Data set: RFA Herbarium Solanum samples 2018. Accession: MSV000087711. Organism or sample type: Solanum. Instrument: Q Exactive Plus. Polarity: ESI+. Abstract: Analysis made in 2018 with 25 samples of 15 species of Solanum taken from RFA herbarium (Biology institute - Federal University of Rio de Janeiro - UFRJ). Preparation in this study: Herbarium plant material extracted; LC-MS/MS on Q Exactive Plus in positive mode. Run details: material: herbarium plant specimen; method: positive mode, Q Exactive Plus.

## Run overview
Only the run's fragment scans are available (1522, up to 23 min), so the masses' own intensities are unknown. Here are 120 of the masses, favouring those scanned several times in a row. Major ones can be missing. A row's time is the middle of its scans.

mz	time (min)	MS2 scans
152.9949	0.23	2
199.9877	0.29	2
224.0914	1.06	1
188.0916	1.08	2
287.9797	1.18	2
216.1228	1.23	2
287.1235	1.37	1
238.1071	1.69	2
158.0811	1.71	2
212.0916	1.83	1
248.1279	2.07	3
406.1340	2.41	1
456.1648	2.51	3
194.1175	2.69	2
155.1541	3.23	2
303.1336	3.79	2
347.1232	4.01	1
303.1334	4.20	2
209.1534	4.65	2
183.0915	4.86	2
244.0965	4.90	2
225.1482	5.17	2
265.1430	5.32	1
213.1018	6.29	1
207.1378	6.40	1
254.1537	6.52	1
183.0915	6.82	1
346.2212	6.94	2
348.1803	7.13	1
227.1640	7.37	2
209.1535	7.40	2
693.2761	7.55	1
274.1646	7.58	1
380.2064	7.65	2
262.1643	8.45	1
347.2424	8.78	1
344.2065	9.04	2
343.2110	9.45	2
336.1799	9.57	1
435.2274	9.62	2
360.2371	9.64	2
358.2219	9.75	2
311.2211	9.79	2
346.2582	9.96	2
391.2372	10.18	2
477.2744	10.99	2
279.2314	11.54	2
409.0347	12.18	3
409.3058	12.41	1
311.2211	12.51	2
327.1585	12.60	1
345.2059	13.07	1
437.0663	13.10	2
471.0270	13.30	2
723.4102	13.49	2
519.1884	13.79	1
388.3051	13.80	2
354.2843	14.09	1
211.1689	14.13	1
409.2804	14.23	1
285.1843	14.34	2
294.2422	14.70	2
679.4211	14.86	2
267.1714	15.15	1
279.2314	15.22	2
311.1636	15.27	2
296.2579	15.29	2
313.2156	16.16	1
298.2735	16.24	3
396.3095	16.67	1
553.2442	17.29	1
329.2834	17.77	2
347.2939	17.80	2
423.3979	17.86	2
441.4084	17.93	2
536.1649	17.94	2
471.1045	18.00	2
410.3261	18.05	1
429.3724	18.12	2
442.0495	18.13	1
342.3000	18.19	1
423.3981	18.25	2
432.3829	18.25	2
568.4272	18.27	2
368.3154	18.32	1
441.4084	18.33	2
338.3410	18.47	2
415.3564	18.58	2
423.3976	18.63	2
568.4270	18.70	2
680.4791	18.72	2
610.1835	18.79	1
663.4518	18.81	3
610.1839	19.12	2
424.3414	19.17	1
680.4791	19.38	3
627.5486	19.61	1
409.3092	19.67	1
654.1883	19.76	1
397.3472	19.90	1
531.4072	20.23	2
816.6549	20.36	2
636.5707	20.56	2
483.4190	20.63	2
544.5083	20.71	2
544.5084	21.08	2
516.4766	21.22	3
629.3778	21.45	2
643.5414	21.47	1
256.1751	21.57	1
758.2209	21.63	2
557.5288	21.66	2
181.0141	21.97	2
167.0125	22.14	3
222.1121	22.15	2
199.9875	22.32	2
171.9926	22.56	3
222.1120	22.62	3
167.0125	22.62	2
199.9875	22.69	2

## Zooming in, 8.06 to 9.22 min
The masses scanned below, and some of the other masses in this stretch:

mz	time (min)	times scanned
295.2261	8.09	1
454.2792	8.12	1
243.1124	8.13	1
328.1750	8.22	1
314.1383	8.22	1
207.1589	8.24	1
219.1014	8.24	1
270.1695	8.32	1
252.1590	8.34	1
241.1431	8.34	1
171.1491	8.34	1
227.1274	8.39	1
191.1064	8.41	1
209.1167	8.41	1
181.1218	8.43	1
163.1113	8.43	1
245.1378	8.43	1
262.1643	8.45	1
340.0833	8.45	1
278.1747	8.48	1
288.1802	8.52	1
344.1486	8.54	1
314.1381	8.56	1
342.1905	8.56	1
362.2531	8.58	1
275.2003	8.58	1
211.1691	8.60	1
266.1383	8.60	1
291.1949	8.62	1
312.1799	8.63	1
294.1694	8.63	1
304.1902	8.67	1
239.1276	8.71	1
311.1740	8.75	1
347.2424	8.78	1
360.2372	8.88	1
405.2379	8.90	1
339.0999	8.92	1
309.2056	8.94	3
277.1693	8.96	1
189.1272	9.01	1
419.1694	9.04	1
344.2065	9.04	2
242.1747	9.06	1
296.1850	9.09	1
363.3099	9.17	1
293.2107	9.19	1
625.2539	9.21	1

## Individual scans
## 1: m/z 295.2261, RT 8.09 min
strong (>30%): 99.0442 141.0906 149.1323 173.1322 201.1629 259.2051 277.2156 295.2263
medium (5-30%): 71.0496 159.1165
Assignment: Composition C18H31O3+; not identified further.
Peaks:
- 71.0496 C4H7O+
- 99.0442 C5H7O2+
- 141.0906 C8H13O2+
- 149.1323 C11H17+
- 159.1165 C12H15+
- 201.1629 C15H21+
- 259.2051 C18H27O+ (2 H2O lost)
- 277.2156 C18H29O2+ (H2O lost)
- 295.2263 C18H31O3+ (precursor)

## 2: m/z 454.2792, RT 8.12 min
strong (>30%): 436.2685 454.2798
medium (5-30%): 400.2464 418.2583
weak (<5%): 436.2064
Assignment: Ion C24H40NO7+, likely [M+H]+ of C24H39NO7; structure open.
Peaks:
- 418.2583 C24H36NO5+ (2 H2O lost)
- 436.2685 C24H38NO6+ (H2O lost)
- 454.2798 C24H40NO7+ (precursor)
Ranked candidates for C24H39NO7 [M+H]+:
- Delcosine, CCN1CC2(COC)CCC(O)C34C5CC6C(OC)CC(O)(C5C6O)C(O)(C(OC)C23)C14 0.16
- CCC(C)CCCCC1CCCC(c2c(O)c(C3C(O)C(O)C(O)C3O)cn(C)c2=O)O1 0.08
- not listed 0.76

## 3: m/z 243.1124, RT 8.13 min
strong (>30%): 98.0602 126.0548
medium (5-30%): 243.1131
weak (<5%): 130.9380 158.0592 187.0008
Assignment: Ion C14H15N2O2+, likely [M+H]+ of C14H14N2O2; structure open.
Peaks:
- 98.0602 C5H8NO+
- 126.0548 C6H8NO2+
- 243.1131 C14H15N2O2+ (precursor)

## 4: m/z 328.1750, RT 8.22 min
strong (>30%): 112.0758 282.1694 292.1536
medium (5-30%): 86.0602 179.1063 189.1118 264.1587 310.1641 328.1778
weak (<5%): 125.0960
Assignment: Composition C16H26NO6+; not identified further.
Peaks:
- 86.0602 C4H8NO+
- 112.0758 C6H10NO+
- 125.0960 C8H13O+
- 179.1063 C11H15O2+
- 189.1118 C9H17O4+
- 264.1587 C15H22NO3+ (CH2O2 + H2O lost)
- 282.1694 C15H24NO4+ (CH2O2 lost)
- 292.1536 C16H22NO4+ (2 H2O lost)
- 310.1641 C16H24NO5+ (H2O lost)
- 328.1778 C16H26NO6+ (precursor)

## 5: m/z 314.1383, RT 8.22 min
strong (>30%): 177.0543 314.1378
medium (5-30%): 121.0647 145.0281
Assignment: Composition C18H20NO4+; not identified further. Likely class: Phenols.
Peaks:
- 121.0647 C8H9O+
- 145.0281 C9H5O2+
- 177.0543 C10H9O3+
- 314.1378 C18H20NO4+ (precursor)

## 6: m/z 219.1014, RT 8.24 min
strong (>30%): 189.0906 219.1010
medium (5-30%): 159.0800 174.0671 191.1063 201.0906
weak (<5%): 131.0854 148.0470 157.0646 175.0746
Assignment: Composition C13H15O3+; not identified further.
Peaks:
- 131.0854 C10H11+ (C3H4O3 lost)
- 157.0646 C11H9O+ (C2H6O2 lost)
- 159.0800 C11H11O+ (C2H4O2 lost)
- 174.0671 C11H10O2+•
- 175.0746 C11H11O2+ (C2H4O lost)
- 189.0906 C12H13O2+ (CH2O lost)
- 191.1063 C12H15O2+ (CO lost)
- 201.0906 C13H13O2+ (H2O lost)
- 219.1010 C13H15O3+ (precursor)

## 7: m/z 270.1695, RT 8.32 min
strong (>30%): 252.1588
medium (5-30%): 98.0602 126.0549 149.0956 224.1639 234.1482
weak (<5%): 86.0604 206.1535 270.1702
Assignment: Ion C14H24NO4+, likely [M+H]+ of C14H23NO4; structure open.
Peaks:
- 98.0602 C5H8NO+
- 126.0549 C6H8NO2+
- 149.0956 C10H13O+
- 224.1639 C13H22NO2+ (CH2O2 lost)
- 234.1482 C14H20NO2+ (2 H2O lost)
- 252.1588 C14H22NO3+ (H2O lost)
- 270.1702 C14H24NO4+ (precursor)
Ranked candidates for C14H23NO4 [M+H]+:
- O=C(O)CCCCCCCC(=O)CN1CCCC1=O (in silico) 0.14
- not listed 0.86

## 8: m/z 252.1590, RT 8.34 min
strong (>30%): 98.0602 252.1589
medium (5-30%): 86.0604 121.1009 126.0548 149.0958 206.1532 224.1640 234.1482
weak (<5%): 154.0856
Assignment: Comes out with scan 7, and the two masses fit one molecule, C14H23NO4, as [M+H]+ there and [M+H-H2O]+ here. That would make the ion C14H22NO3+.
Peaks:
- 86.0604 C4H8NO+
- 98.0602 C5H8NO+
- 121.1009 C9H13+
- 126.0548 C6H8NO2+
- 149.0958 C10H13O+
- 154.0856 C8H12NO2+ (C6H10O lost)
- 206.1532 C13H20NO+ (CH2O2 lost)
- 224.1640 C13H22NO2+ (CO lost)
- 234.1482 C14H20NO2+ (H2O lost)
- 252.1589 C14H22NO3+ (precursor)

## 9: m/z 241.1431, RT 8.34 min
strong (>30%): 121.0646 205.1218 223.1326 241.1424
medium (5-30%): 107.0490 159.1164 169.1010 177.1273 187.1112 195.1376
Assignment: Ion C13H21O4+, likely [M+H]+ of C13H20O4; structure open.
Peaks:
- 107.0490 C7H7O+
- 121.0646 C8H9O+
- 159.1164 C12H15+
- 169.1010 C13H13+
- 177.1273 C12H17O+ (CH2O2 + H2O lost)
- 187.1112 C13H15O+ (3 H2O lost)
- 195.1376 C12H19O2+ (CH2O2 lost)
- 205.1218 C13H17O2+ (2 H2O lost)
- 223.1326 C13H19O3+ (H2O lost)
- 241.1424 C13H21O4+ (precursor)

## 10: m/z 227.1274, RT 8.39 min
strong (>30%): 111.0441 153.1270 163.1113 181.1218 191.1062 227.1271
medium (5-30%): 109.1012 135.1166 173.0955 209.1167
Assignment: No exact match. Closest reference: Sebacic acid, O=C(O)CCCCCCCCC(=O)O ([M+H-H2O]+ 185.1172), shifted by +42.0106 (+C2H2O). That gives C12H19O4+. The scaffold is a hypothesis.
Peaks:
- 153.1270 C10H17O+ (C2H2O3 lost)
- 163.1113 C11H15O+ (CH2O2 + H2O lost)
- 173.0955 C12H13O+ (3 H2O lost)
- 181.1218 C11H17O2+ (CH2O2 lost)
- 191.1062 C12H15O2+ (2 H2O lost)
- 209.1167 C12H17O3+ (H2O lost)
- 227.1271 C12H19O4+ (precursor)

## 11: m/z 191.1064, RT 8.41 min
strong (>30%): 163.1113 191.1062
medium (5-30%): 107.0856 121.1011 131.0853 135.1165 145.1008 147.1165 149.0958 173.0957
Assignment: Composition C12H15O2+; not identified further.
Peaks:
- 107.0856 C8H11+ (C4H4O2 lost)
- 121.1011 C9H13+ (C3H2O2 lost)
- 131.0853 C10H11+ (C2H4O2 lost)
- 135.1165 C10H15+ (C2O2 lost)
- 145.1008 C11H13+ (CH2O2 lost)
- 147.1165 C11H15+ (CO2 lost)
- 149.0958 C10H13O+ (C2H2O lost)
- 163.1113 C11H15O+ (CO lost)
- 173.0957 C12H13O+ (H2O lost)
- 191.1062 C12H15O2+ (precursor)

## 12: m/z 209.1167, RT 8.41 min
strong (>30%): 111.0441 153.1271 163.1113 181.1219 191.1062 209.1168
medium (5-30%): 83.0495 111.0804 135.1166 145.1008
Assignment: Composition C12H17O3+; not identified further.
Peaks:
- 83.0495 C5H7O+
- 111.0441 C6H7O2+ (C6H10O lost)
- 111.0804 C7H11O+ (C5H6O2 lost)
- 135.1166 C10H15+ (C2H2O3 lost)
- 145.1008 C11H13+ (CH2O2 + H2O lost)
- 153.1271 C10H17O+ (C2O2 lost)
- 163.1113 C11H15O+ (CH2O2 lost)
- 181.1219 C11H17O2+ (CO lost)
- 191.1062 C12H15O2+ (H2O lost)
- 209.1168 C12H17O3+ (precursor)

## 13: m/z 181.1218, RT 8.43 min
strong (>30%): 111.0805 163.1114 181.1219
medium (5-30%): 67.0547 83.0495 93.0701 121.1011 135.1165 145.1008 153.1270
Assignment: Composition C11H17O2+; not identified further.
Peaks:
- 67.0547 C5H7+
- 83.0495 C5H7O+ (C6H10O lost)
- 93.0701 C7H9+ (C4H8O2 lost)
- 111.0805 C7H11O+ (C4H6O lost)
- 121.1011 C9H13+ (C2H4O2 lost)
- 135.1165 C10H15+ (CH2O2 lost)
- 145.1008 C11H13+ (2 H2O lost)
- 153.1270 C10H17O+ (CO lost)
- 163.1114 C11H15O+ (H2O lost)
- 181.1219 C11H17O2+ (precursor)

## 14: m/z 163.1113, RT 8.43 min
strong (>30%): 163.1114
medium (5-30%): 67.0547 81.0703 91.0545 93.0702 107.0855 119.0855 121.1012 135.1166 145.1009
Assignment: Composition C11H15O+; not identified further.
Peaks:
- 67.0547 C5H7+ (C6H8O lost)
- 81.0703 C6H9+ (C5H6O lost)
- 91.0545 C7H7+ (C4H8O lost)
- 93.0702 C7H9+ (C4H6O lost)
- 107.0855 C8H11+ (C3H4O lost)
- 119.0855 C9H11+ (C2H4O lost)
- 121.1012 C9H13+ (C2H2O lost)
- 135.1166 C10H15+ (CO lost)
- 145.1009 C11H13+ (H2O lost)
- 163.1114 C11H15O+ (precursor)

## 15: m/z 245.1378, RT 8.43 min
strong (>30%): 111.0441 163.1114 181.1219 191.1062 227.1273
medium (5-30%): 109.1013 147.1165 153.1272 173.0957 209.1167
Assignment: Ion C12H21O5+, likely [M+H]+ of C12H20O5; structure open.
Peaks:
- 109.1013 C8H13+
- 111.0441 C6H7O2+
- 147.1165 C11H15+
- 153.1272 C10H17O+ (C2H4O4 lost)
- 163.1114 C11H15O+
- 173.0957 C12H13O+
- 181.1219 C11H17O2+ (CH2O2 + H2O lost)
- 191.1062 C12H15O2+ (3 H2O lost)
- 209.1167 C12H17O3+ (2 H2O lost)
- 227.1273 C12H19O4+ (H2O lost)
Ranked candidates for C12H20O5 [M+H]+:
- 4-Oxododecanedioic acid, O=C(O)CCCCCCCC(=O)CCC(=O)O 0.18
- not listed 0.82

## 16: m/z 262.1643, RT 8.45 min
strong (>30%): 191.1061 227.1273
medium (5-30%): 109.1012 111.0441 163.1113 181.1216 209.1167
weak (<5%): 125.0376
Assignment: Comes out with scan 15, and together they fit one molecule, C12H20O5, as [M+H]+ there and [M+NH4]+ here. The ion is then C12H24NO5+.
Peaks:
- 109.1012 C8H13+
- 111.0441 C6H7O2+
- 163.1113 C11H15O+
- 181.1216 C11H17O2+
- 191.1061 C12H15O2+
- 209.1167 C12H17O3+ (2 H2O + NH3 lost)
- 227.1273 C12H19O4+ (H2O + NH3 lost)

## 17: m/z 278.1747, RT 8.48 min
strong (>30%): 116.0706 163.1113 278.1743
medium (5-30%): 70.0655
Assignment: Ion C16H24NO3+, likely [M+H]+ of C16H23NO3; structure open. Likely class: Carboxylic acids and derivatives.
Peaks:
- 70.0655 C4H8N+
- 116.0706 C5H10NO2+
- 163.1113 C11H15O+
- 278.1743 C16H24NO3+ (precursor)

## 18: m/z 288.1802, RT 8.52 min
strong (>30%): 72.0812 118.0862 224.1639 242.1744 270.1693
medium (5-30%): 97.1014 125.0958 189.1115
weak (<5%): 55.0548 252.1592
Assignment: Ion C14H26NO5+, likely [M+H]+ of C14H25NO5; structure open. Likely class: Carboxylic acids and derivatives.
Peaks:
- 72.0812 C4H10N+
- 97.1014 C7H13+
- 118.0862 C5H12NO2+
- 125.0958 C8H13O+
- 189.1115 C9H17O4+ (C5H9NO lost)
- 224.1639 C13H22NO2+ (CH2O2 + H2O lost)
- 242.1744 C13H24NO3+ (CH2O2 lost)
- 270.1693 C14H24NO4+ (H2O lost)
Ranked candidates for C14H25NO5 [M+H]+:
- CC(C)C(NC(=O)CCCCCCCC(=O)O)C(=O)O (in silico) 0.19
- not listed 0.81

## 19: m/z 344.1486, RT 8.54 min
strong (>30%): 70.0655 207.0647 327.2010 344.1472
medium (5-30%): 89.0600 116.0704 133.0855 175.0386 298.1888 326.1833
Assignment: Ion C19H22NO5+, likely [M+H]+ of C19H21NO5; structure open.
Peaks:
- 70.0655 C4H8N+
- 116.0704 C5H10NO2+
- 175.0386 C10H7O3+
- 207.0647 C11H11O4+
- 344.1472 C19H22NO5+ (precursor)
Ranked candidates for C19H21NO5 [M+H]+:
- N-trans-Sinapoyltyramine, COc1cc(C=CC(=O)NCCc2ccc(O)cc2)cc(OC)c1O 0.44
- not listed 0.56

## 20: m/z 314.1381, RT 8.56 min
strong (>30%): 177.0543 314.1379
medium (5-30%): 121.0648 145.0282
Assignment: Composition C18H20NO4+; not identified further.
Peaks:
- 121.0648 C8H9O+
- 145.0282 C9H5O2+
- 177.0543 C10H9O3+
- 314.1379 C18H20NO4+ (precursor)

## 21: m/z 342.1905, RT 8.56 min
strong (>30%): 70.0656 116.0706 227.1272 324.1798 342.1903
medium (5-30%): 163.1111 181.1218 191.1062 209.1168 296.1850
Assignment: Ion C17H28NO6+, likely [M+H]+ of C17H27NO6; structure open. Likely class: Carboxylic acids and derivatives.
Peaks:
- 70.0656 C4H8N+
- 116.0706 C5H10NO2+
- 163.1111 C11H15O+
- 181.1218 C11H17O2+
- 191.1062 C12H15O2+
- 209.1168 C12H17O3+
- 227.1272 C12H19O4+
- 296.1850 C16H26NO4+ (CH2O2 lost)
- 324.1798 C17H26NO5+ (H2O lost)
- 342.1903 C17H28NO6+ (precursor)
Ranked candidates for C17H27NO6 [M+H]+:
- O=C(O)CCCCCCCC(=O)CCC(=O)N1CCCC1C(=O)O (in silico) 0.19
- not listed 0.81

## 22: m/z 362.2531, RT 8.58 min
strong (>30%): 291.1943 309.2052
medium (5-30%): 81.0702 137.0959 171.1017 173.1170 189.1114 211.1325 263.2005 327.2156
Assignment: Ion C18H36NO6+, likely [M+NH4]+ of C18H32O6; structure open.
Peaks:
- 81.0702 C6H9+
- 137.0959 C9H13O+
- 171.1017 C9H15O3+
- 173.1170 C9H17O3+
- 189.1114 C9H17O4+
- 263.2005 C17H27O2+
- 291.1943 C18H27O3+
- 309.2052 C18H29O4+ (2 H2O + NH3 lost)
- 327.2156 C18H31O5+ (H2O + NH3 lost)

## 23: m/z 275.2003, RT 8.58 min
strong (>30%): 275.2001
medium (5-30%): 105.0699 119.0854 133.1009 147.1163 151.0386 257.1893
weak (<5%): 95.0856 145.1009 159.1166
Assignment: Composition C18H27O2+; not identified further.
Peaks:
- 95.0856 C7H11+
- 105.0699 C8H9+
- 119.0854 C9H11+
- 133.1009 C10H13+
- 145.1009 C11H13+
- 147.1163 C11H15+
- 159.1166 C12H15+
- 257.1893 C18H25O+ (H2O lost)
- 275.2001 C18H27O2+ (precursor)

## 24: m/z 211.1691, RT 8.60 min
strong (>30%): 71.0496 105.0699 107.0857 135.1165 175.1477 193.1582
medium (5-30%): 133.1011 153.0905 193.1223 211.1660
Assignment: Ion C13H23O2+, likely [M+H]+ of C13H22O2; structure open.
Peaks:
- 71.0496 C4H7O+
- 105.0699 C8H9+
- 107.0857 C8H11+
- 133.1011 C10H13+
- 135.1165 C10H15+ (C3H8O2 lost)
- 153.0905 C9H13O2+ (C4H10 lost)
- 175.1477 C13H19+ (2 H2O lost)
- 193.1582 C13H21O+ (H2O lost)
Ranked candidates for C13H22O2 [M+H]+:
- CC(=O)CCC=C(C)CCC(=O)C(C)C (in silico) 0.09
- C=C1CCC(O)C(C)(C)C1CCC(C)=O 0.07
- 4-(4-hydroxy-2,6,6-trimethylcyclohexen-1-yl)butan-2-one, CC(=O)CCC1=C(C)CC(O)CC1(C)C 0.04
- not listed 0.80

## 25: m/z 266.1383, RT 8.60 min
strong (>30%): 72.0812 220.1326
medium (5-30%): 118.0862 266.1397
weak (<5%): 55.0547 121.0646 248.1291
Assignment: Composition C14H20NO4+; not identified further. Likely class: Carboxylic acids and derivatives.
Peaks:
- 72.0812 C4H10N+
- 118.0862 C5H12NO2+
- 220.1326 C13H18NO2+ (CH2O2 lost)
- 266.1397 C14H20NO4+ (precursor)

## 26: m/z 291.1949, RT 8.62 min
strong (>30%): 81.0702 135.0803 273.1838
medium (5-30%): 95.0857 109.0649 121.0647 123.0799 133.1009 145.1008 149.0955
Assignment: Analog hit: FA 18:2;O3 | [M+H-2H2O]+ | delta -2.0157 | -H2. Ion formula C18H27O3+. The link is tentative.
Peaks:
- 81.0702 C6H9+
- 95.0857 C7H11+
- 109.0649 C7H9O+
- 121.0647 C8H9O+
- 123.0799 C8H11O+
- 133.1009 C10H13+
- 135.0803 C9H11O+
- 145.1008 C11H13+
- 149.0955 C10H13O+
- 273.1838 C18H25O2+ (H2O lost)

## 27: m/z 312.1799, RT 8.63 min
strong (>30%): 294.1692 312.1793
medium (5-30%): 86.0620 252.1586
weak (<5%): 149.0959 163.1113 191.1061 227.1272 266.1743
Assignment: Composition C16H26NO5+; not identified further.
Peaks:
- 149.0959 C10H13O+
- 252.1586 C14H22NO3+ (C2H4O2 lost)
- 294.1692 C16H24NO4+ (H2O lost)
- 312.1793 C16H26NO5+ (precursor)

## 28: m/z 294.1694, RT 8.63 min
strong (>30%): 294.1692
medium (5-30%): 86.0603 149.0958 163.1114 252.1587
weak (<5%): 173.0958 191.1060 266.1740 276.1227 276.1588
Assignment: Composition C16H24NO4+; not identified further.
Peaks:
- 86.0603 C4H8NO+
- 149.0958 C10H13O+
- 163.1114 C11H15O+
- 173.0958 C12H13O+
- 191.1060 C12H15O2+
- 252.1587 C14H22NO3+ (C2H2O lost)
- 266.1740 C15H24NO3+ (CO lost)
- 276.1588 C16H22NO3+ (H2O lost)
- 294.1692 C16H24NO4+ (precursor)

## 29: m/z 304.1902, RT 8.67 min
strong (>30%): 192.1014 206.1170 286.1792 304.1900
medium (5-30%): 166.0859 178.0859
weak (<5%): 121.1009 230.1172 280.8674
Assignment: Composition C18H26NO3+; not identified further.
Peaks:
- 166.0859 C9H12NO2+
- 178.0859 C10H12NO2+
- 192.1014 C11H14NO2+
- 206.1170 C12H16NO2+ (C6H10O lost)
- 286.1792 C18H24NO2+ (H2O lost)
- 304.1900 C18H26NO3+ (precursor)

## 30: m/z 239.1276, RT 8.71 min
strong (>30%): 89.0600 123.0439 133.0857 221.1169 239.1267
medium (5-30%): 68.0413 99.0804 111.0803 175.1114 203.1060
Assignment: Ion C13H19O4+, likely [M+H]+ of C13H18O4; structure open.
Peaks:
- 89.0600 C4H9O2+
- 99.0804 C6H11O+
- 111.0803 C7H11O+
- 123.0439 C7H7O2+
- 133.0857 C6H13O3+
- 175.1114 C12H15O+ (CH2O2 + H2O lost)
- 203.1060 C13H15O2+ (2 H2O lost)
- 221.1169 C13H17O3+ (H2O lost)
- 239.1267 C13H19O4+ (precursor)

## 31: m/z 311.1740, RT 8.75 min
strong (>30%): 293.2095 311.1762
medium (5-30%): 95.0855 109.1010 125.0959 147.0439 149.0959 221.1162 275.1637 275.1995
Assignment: Fragments with one fitting formula: 149.0959 C10H13O+, 125.0959 C8H13O+, 109.1010 C8H13+, 95.0855 C7H11+.

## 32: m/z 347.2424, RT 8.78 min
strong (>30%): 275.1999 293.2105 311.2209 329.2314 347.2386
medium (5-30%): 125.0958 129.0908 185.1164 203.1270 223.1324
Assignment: Ion C18H35O6+, likely [M+H]+ of C18H34O6; structure open.
Peaks:
- 125.0958 C8H13O+
- 129.0908 C7H13O2+
- 185.1164 C10H17O3+
- 203.1270 C10H19O4+
- 275.1999 C18H27O2+
- 293.2105 C18H29O3+ (3 H2O lost)
- 311.2209 C18H31O4+ (2 H2O lost)
- 329.2314 C18H33O5+ (H2O lost)
- 347.2386 C18H35O6+ (precursor)

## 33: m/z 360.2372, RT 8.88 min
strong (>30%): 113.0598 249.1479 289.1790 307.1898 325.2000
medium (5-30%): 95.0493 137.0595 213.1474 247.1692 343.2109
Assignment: Composition C18H34NO6+; not identified further.
Peaks:
- 95.0493 C6H7O+
- 113.0598 C6H9O2+
- 137.0595 C8H9O2+
- 213.1474 C12H21O3+
- 247.1692 C16H23O2+
- 249.1479 C15H21O3+
- 289.1790 C18H25O3+
- 307.1898 C18H27O4+ (2 H2O + NH3 lost)
- 325.2000 C18H29O5+ (H2O + NH3 lost)
- 343.2109 C18H31O6+ (NH3 lost)

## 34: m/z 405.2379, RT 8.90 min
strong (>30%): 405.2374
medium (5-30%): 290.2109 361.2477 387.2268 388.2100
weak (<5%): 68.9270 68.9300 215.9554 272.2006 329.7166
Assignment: Composition C22H33N2O5+; not identified further.
Peaks:
- 272.2006 C18H26NO+
- 290.2109 C18H28NO2+
- 361.2477 C21H33N2O3+ (CO2 lost)
- 387.2268 C22H31N2O4+ (H2O lost)
- 405.2374 C22H33N2O5+ (precursor)

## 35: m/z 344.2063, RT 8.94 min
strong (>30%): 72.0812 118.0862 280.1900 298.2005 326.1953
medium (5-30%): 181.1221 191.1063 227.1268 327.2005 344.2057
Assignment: Ion C17H30NO6+, likely [M+H]+ of C17H29NO6; structure open. Likely class: Carboxylic acids and derivatives.
Peaks:
- 72.0812 C4H10N+
- 118.0862 C5H12NO2+
- 181.1221 C11H17O2+
- 227.1268 C12H19O4+
- 280.1900 C16H26NO3+ (CH2O2 + H2O lost)
- 298.2005 C16H28NO4+ (CH2O2 lost)
- 326.1953 C17H28NO5+ (H2O lost)
- 344.2057 C17H30NO6+ (precursor)
Ranked candidates for C17H29NO6 [M+H]+:
- CC(C)C(NC(=O)CCC(=O)CCCCCCCC(=O)O)C(=O)O (in silico) 0.07
- CC(C)C(NC(=O)CCCCCCCC(=O)CCC(=O)O)C(=O)O (in silico) 0.03
- not listed 0.90

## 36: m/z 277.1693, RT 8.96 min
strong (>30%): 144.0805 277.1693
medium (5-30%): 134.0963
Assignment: Composition C19H21N2+; not identified further.
Peaks:
- 134.0963 C9H12N+
- 144.0805 C10H10N+
- 277.1693 C19H21N2+ (precursor)

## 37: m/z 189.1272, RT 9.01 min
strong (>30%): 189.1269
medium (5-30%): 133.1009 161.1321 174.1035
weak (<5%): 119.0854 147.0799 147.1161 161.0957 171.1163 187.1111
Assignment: Composition C13H17O+; not identified further.
Peaks:
- 119.0854 C9H11+ (C4H6O lost)
- 133.1009 C10H13+ (C3H4O lost)
- 147.0799 C10H11O+ (C3H6 lost)
- 147.1161 C11H15+ (C2H2O lost)
- 161.0957 C11H13O+ (C2H4 lost)
- 161.1321 C12H17+ (CO lost)
- 171.1163 C13H15+ (H2O lost)
- 174.1035 C12H14O+•
- 189.1269 C13H17O+ (precursor)

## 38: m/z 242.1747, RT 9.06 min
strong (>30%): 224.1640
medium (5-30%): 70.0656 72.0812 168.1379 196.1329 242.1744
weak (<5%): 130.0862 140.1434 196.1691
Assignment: Ion C13H24NO3+, likely [M+H]+ of C13H23NO3; structure open.
Peaks:
- 70.0656 C4H8N+
- 72.0812 C4H10N+
- 168.1379 C10H18NO+ (C3H6O2 lost)
- 196.1329 C11H18NO2+ (C2H6O lost)
- 196.1691 C12H22NO+ (CH2O2 lost)
- 224.1640 C13H22NO2+ (H2O lost)
- 242.1744 C13H24NO3+ (precursor)
Ranked candidates for C13H23NO3 [M+H]+:
- O=C(O)CCCCCCCC(=O)N1CCCC1 (in silico) 0.20
- not listed 0.80

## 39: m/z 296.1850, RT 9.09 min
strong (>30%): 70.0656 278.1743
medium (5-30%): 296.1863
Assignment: Ion C16H26NO4+, likely [M+H]+ of C16H25NO4; structure open.
Peaks:
- 70.0656 C4H8N+
- 278.1743 C16H24NO3+ (H2O lost)
- 296.1863 C16H26NO4+ (precursor)

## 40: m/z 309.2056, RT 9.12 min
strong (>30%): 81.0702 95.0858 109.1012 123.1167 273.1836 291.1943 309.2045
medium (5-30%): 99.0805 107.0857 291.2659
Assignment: Composition C18H29O4+; not identified further.
Peaks:
- 81.0702 C6H9+
- 95.0858 C7H11+
- 99.0805 C6H11O+
- 107.0857 C8H11+
- 109.1012 C8H13+
- 123.1167 C9H15+
- 273.1836 C18H25O2+ (2 H2O lost)
- 291.1943 C18H27O3+ (H2O lost)
- 309.2045 C18H29O4+ (precursor)

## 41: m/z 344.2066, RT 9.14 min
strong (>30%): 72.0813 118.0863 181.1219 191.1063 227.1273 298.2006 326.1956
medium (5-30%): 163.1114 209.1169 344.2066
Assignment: Ion C17H30NO6+, likely [M+H]+ of C17H29NO6; structure open. Likely class: Carboxylic acids and derivatives.
Peaks:
- 72.0813 C4H10N+
- 118.0863 C5H12NO2+
- 163.1114 C11H15O+
- 181.1219 C11H17O2+
- 209.1169 C12H17O3+
- 227.1273 C12H19O4+
- 298.2006 C16H28NO4+ (CH2O2 lost)
- 326.1956 C17H28NO5+ (H2O lost)
- 344.2066 C17H30NO6+ (precursor)
Ranked candidates for C17H29NO6 [M+H]+:
- CC(C)C(NC(=O)CCC(=O)CCCCCCCC(=O)O)C(=O)O (in silico) 0.07
- CC(C)C(NC(=O)CCCCCCCC(=O)CCC(=O)O)C(=O)O (in silico) 0.03
- not listed 0.90

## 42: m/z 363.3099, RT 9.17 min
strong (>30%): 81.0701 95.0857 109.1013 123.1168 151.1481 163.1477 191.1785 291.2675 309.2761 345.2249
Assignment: Best ion formula, uncertain: C20H43O5+.
Peaks:
- 81.0701 C6H9+
- 95.0857 C7H11+
- 109.1013 C8H13+
- 123.1168 C9H15+
- 151.1481 C11H19+
- 163.1477 C12H19+
- 191.1785 C14H23+
- 291.2675 C20H35O+

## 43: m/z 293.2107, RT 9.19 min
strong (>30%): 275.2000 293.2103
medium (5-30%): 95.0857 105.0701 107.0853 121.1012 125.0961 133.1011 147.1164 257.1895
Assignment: Composition C18H29O3+; not identified further.
Peaks:
- 95.0857 C7H11+
- 105.0701 C8H9+
- 107.0853 C8H11+
- 121.1012 C9H13+
- 125.0961 C8H13O+
- 133.1011 C10H13+
- 147.1164 C11H15+
- 257.1895 C18H25O+ (2 H2O lost)
- 275.2000 C18H27O2+ (H2O lost)
- 293.2103 C18H29O3+ (precursor)

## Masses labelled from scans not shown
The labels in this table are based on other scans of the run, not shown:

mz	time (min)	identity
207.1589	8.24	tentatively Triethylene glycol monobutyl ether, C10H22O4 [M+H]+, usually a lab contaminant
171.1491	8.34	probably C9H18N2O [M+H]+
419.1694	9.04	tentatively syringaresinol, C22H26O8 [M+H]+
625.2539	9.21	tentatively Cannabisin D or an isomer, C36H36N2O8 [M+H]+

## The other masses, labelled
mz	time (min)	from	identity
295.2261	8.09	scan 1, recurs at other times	C18H31O3+ (perhaps background, or a peak's tail)
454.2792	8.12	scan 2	probably C24H39NO7 [M+H]+
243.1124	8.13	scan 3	probably C14H14N2O2 [M+H]+
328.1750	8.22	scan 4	C16H26NO6+
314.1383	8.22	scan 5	C18H20NO4+
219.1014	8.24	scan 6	C13H15O3+
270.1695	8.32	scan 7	probably C14H23NO4 [M+H]+
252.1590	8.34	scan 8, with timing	probably [M+H-H2O]+ of the molecule that gives 270.1695 (C14H23NO4)
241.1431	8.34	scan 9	probably C13H20O4 [M+H]+
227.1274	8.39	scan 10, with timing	probably [M+H-H2O]+ of the molecule that gives 245.1378 (C12H20O5)
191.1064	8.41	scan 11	C12H15O2+
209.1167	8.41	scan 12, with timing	probably [M+H-2H2O]+ of the molecule that gives 245.1378 (C12H20O5)
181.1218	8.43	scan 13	C11H17O2+
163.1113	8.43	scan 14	C11H15O+
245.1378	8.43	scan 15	probably C12H20O5 [M+H]+
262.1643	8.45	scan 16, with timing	probably [M+NH4]+ of the molecule that gives 245.1378 (C12H20O5)
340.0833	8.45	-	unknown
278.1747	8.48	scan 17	probably C16H23NO3 [M+H]+
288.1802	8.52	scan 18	probably C14H25NO5 [M+H]+
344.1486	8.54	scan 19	probably C19H21NO5 [M+H]+
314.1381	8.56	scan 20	C18H20NO4+
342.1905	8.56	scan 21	probably C17H27NO6 [M+H]+
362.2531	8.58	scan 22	probably C18H32O6 [M+NH4]+
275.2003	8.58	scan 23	C18H27O2+
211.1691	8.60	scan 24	probably C13H22O2 [M+H]+
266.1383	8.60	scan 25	C14H20NO4+
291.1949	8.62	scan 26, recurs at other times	C18H27O3+ (perhaps background, or a peak's tail)
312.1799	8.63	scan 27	C16H26NO5+
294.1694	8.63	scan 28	C16H24NO4+
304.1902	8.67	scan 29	C18H26NO3+
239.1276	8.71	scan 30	probably C13H18O4 [M+H]+
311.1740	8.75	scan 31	unknown
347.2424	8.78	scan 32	probably C18H34O6 [M+H]+
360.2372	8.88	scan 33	C18H34NO6+
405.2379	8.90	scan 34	C22H33N2O5+
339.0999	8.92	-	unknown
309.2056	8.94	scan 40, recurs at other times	C18H29O4+ (perhaps background, or a peak's tail)
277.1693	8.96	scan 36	C19H21N2+
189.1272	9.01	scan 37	C13H17O+
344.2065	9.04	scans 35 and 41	probably C17H29NO6 [M+H]+
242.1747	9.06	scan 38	probably C13H23NO3 [M+H]+
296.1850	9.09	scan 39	probably C16H25NO4 [M+H]+
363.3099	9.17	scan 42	tentatively C20H43O5+
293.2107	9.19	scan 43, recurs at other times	C18H29O3+ (perhaps background, or a peak's tail)

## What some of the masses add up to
- At 8.32 min, 2 masses probably come from one molecule, C14H23NO4: 270.1695 [M+H]+ and 252.1590 [M+H-H2O]+.
- At 8.43 min, 4 masses probably come from one molecule, C12H20O5: 245.1378 [M+H]+, 262.1643 [M+NH4]+, 227.1274 [M+H-H2O]+ and 209.1167 [M+H-2H2O]+.